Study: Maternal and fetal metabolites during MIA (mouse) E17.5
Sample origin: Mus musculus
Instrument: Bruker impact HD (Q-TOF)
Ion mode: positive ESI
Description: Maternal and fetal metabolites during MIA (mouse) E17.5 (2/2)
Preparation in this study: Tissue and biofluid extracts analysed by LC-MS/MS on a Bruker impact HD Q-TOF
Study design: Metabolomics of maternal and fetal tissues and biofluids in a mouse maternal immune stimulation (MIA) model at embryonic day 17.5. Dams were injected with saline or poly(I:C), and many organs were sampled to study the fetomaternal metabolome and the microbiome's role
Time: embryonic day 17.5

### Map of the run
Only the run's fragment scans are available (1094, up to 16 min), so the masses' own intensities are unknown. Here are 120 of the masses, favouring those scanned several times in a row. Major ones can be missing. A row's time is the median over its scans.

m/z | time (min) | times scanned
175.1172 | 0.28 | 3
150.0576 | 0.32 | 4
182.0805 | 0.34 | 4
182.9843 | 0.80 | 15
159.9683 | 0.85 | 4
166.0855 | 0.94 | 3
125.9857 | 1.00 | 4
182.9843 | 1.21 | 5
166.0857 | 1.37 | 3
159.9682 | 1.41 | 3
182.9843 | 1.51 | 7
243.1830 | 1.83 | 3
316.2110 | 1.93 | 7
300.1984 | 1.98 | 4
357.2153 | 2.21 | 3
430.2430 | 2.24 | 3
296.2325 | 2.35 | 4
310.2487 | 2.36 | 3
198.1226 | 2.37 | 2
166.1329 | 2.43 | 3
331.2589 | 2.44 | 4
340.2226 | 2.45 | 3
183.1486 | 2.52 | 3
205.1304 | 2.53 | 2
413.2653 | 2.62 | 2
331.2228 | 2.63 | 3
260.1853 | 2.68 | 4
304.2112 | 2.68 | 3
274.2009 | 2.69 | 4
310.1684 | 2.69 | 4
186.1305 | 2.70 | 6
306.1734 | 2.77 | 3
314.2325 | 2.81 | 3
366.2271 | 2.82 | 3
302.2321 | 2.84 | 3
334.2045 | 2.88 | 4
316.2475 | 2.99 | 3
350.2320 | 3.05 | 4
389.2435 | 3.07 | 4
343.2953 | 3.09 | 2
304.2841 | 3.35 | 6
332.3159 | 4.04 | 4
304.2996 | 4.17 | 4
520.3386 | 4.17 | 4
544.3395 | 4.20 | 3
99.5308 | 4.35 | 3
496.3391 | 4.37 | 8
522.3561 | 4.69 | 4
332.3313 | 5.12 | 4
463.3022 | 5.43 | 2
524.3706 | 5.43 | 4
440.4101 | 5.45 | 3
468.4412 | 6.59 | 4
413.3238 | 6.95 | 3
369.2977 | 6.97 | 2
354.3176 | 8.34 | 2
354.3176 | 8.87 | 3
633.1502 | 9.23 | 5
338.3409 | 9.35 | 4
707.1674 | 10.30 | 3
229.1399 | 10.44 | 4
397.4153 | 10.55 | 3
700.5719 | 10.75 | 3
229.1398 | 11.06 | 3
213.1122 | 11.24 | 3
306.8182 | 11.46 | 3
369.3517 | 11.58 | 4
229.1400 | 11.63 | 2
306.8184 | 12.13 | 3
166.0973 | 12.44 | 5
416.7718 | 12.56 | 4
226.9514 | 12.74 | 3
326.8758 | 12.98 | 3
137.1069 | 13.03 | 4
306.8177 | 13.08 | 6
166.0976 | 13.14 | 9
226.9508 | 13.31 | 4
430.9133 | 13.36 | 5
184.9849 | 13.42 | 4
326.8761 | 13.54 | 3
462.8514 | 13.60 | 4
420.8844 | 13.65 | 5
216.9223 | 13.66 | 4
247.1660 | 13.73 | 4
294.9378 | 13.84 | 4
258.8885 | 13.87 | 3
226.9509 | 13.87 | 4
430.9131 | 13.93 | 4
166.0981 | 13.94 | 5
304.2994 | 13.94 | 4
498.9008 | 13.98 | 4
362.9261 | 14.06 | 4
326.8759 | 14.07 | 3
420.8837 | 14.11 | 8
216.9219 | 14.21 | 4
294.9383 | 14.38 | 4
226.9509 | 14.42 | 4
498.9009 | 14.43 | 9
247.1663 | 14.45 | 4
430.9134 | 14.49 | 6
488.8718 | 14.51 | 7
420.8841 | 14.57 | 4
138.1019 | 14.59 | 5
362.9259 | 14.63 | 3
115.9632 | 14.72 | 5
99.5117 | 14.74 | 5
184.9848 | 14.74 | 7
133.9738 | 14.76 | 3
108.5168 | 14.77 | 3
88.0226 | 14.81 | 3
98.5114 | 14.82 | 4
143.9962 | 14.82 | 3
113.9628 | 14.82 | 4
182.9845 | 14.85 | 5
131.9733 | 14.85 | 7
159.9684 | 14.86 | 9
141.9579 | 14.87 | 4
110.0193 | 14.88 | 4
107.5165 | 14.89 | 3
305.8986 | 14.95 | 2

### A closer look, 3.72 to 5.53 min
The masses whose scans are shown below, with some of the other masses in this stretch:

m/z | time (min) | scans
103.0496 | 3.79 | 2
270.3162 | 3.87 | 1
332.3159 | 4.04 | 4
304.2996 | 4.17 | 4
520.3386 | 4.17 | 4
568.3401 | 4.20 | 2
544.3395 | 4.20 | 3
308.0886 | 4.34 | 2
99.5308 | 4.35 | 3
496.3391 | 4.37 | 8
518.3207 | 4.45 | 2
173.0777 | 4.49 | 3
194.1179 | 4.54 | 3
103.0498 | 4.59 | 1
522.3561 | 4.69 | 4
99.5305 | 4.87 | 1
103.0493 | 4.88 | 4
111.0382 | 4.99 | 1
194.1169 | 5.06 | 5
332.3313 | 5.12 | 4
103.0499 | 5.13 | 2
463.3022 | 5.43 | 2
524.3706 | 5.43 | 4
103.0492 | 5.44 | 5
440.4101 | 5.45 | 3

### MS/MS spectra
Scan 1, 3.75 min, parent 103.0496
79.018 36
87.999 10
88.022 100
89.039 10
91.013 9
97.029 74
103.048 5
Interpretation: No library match. No confident formula.

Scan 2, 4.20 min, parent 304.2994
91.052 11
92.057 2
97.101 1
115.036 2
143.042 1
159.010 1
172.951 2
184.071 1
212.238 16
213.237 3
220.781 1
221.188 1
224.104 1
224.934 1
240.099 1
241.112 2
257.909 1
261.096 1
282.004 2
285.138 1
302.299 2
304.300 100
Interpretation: Composition C21H38N+; not identified further.

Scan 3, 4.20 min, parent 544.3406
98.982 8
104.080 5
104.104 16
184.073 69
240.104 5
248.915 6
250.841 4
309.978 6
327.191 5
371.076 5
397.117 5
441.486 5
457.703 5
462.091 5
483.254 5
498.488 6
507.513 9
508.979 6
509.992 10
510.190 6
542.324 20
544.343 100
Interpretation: A weak lead: LPC 20:4, C28H50NO7P, [M+H]+. Confidence 0.58.
Peak assignments:
184.073 C5H15NO4P+
327.191 C14H32O6P+
544.343 precursor

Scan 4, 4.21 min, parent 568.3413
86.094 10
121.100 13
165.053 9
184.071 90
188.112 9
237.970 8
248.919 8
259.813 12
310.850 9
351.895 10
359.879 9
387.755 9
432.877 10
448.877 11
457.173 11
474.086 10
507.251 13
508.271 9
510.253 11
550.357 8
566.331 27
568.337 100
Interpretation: Tentative composition C30H51NO7P+.

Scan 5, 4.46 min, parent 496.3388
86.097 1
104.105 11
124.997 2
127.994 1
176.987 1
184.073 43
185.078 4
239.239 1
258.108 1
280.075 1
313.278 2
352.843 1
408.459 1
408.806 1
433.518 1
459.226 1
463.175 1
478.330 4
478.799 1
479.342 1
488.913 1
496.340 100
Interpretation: Composition C24H51NO7P+; not identified further. This scan alone may not settle the call. Confidence 0.94.
Peak assignments:
184.073 C5H15NO4P+
478.330 C24H49NO6P+ (H2O lost)
496.340 precursor

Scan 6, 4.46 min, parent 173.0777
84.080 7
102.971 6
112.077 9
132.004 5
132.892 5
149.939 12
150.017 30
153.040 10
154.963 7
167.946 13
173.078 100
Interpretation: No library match. No confident formula.

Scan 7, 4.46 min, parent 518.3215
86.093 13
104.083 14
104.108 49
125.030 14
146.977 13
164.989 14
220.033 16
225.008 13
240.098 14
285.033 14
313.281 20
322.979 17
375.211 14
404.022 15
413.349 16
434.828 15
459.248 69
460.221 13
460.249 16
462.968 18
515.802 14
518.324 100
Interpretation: Probably LPC 16:0, C24H50NO7P, as [M+Na]+.

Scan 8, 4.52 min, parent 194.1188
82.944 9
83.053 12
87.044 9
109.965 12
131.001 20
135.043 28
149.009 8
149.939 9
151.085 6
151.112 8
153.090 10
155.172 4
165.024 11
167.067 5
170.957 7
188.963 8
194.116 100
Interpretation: Tentative composition C11H16NO2+. This scan alone may not settle the call.

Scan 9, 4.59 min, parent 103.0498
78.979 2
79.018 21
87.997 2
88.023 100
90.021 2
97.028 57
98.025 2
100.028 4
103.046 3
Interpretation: Tentative composition C3H7N2O2+. This scan alone may not settle the call. Much of the strong signal is not assigned to this ion.

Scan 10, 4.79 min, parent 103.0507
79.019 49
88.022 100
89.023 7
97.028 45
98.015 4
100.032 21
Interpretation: Tentative composition C3H7N2O2+. Much of the strong signal is not assigned to this ion.

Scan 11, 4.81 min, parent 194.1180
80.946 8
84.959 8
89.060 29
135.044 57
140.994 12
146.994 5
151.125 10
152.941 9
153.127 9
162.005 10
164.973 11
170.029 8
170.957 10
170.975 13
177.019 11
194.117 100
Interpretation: Tentative composition C11H16NO2+.

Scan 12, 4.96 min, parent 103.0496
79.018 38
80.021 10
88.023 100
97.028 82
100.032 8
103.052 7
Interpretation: Tentative composition C3H7N2O2+. This scan alone may not settle the call. Much of the strong signal is not assigned to this ion.

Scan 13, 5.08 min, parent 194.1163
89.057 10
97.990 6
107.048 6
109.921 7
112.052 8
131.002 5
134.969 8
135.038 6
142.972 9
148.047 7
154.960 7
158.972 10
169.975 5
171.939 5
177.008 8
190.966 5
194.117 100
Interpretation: Tentative composition C11H16NO2+. This scan alone may not settle the call.

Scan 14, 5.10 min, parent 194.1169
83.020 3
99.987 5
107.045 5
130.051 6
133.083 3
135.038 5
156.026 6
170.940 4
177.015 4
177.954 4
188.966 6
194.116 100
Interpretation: Tentative composition C11H16NO2+. This scan alone may not settle the call.

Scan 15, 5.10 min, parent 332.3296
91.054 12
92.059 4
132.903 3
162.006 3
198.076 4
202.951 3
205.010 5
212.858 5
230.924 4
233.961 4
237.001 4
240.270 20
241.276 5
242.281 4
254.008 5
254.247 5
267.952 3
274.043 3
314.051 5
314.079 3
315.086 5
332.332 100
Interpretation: Tentatively Benzyl-dimethyl-tetradecylammonium, CCCCCCCCCCCCCC[N+](C)(C)Cc1ccccc1 or a related isomer (C23H42N, [M]+).

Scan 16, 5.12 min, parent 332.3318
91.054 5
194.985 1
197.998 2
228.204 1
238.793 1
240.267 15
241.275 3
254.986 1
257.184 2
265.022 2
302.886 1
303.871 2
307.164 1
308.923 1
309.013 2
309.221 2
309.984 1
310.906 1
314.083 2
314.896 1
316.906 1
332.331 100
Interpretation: Tentatively Benzyl-dimethyl-tetradecylammonium, CCCCCCCCCCCCCC[N+](C)(C)Cc1ccccc1 or a related isomer (C23H42N, [M]+). Confidence 0.61. Likely class: Benzene and substituted derivatives.
Peak assignments:
91.054 C7H7+
240.267 C16H34N+ (C7H8 lost)
332.331 precursor

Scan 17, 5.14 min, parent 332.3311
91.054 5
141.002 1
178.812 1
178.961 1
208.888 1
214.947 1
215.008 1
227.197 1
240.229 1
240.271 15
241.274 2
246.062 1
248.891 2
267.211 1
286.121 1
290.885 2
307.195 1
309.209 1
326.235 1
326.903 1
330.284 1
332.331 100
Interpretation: Composition C23H42N+; not identified further.

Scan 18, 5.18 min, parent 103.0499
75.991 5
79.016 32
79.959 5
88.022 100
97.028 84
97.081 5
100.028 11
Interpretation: Tentative composition C3H7N2O2+. This scan alone may not settle the call. Much of the strong signal is not assigned to this ion.

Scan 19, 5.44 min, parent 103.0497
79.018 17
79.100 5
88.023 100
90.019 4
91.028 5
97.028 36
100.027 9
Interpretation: Tentative composition C3H7N2O2+. This scan alone may not settle the call. Much of the strong signal is not assigned to this ion.

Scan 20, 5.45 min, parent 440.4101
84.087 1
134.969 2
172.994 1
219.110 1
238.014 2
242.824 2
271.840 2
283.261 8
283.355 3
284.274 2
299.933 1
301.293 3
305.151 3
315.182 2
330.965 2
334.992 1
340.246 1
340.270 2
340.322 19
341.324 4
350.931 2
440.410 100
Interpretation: Tentative composition C27H54NO3+. Confidence 0.63.
Peak assignments:
283.261 C18H35O2+
340.322 C21H42NO2+
440.410 precursor

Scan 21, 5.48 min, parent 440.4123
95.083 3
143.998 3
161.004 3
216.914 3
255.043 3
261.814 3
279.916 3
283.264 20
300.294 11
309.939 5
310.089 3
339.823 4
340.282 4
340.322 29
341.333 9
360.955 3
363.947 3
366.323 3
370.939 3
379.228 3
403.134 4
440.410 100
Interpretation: Tentative composition C27H54NO3+. This scan alone may not settle the call.

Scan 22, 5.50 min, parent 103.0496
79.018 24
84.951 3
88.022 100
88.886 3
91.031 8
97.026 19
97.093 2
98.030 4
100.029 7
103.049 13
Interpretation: Tentative composition C3H7N2O2+. This scan alone may not settle the call. Much of the strong signal is not assigned to this ion.

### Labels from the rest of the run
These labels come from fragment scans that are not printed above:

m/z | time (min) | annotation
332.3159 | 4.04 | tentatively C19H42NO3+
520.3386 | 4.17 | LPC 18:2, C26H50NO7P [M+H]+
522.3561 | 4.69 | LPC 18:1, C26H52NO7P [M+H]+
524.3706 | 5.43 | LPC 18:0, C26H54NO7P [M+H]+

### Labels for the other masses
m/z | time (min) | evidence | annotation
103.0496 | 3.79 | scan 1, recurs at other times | unassigned (perhaps background, or a peak's tail)
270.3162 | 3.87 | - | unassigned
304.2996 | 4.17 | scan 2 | probably C21H38N+
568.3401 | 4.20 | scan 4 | tentatively C30H51NO7P+
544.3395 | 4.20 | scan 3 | tentatively LPC 20:4, C28H50NO7P [M+H]+
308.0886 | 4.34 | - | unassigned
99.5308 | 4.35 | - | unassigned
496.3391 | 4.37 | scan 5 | probably C24H51NO7P+
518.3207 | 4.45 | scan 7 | likely LPC 16:0, C24H50NO7P [M+Na]+
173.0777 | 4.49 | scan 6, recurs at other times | unassigned (perhaps background, or a peak's tail)
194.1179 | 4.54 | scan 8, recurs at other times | tentatively C11H16NO2+ (perhaps background, or a peak's tail)
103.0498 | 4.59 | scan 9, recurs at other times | tentatively C3H7N2O2+ (the spectrum may be mixed) (perhaps background, or a peak's tail)
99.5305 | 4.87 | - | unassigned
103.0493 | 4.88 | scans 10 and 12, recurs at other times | tentatively C3H7N2O2+ (the spectrum may be mixed) (perhaps background, or a peak's tail)
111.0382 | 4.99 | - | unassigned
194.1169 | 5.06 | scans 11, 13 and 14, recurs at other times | tentatively C11H16NO2+ (perhaps background, or a peak's tail)
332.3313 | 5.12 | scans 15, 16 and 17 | tentatively Benzyl-dimethyl-tetradecylammonium or an isomer, C23H42N [M]+, usually a lab contaminant
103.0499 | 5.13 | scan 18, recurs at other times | tentatively C3H7N2O2+ (the spectrum may be mixed) (perhaps background, or a peak's tail)
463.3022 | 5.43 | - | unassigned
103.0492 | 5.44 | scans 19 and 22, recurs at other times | tentatively C3H7N2O2+ (the spectrum may be mixed) (perhaps background, or a peak's tail)
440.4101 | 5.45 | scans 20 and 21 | tentatively C27H54NO3+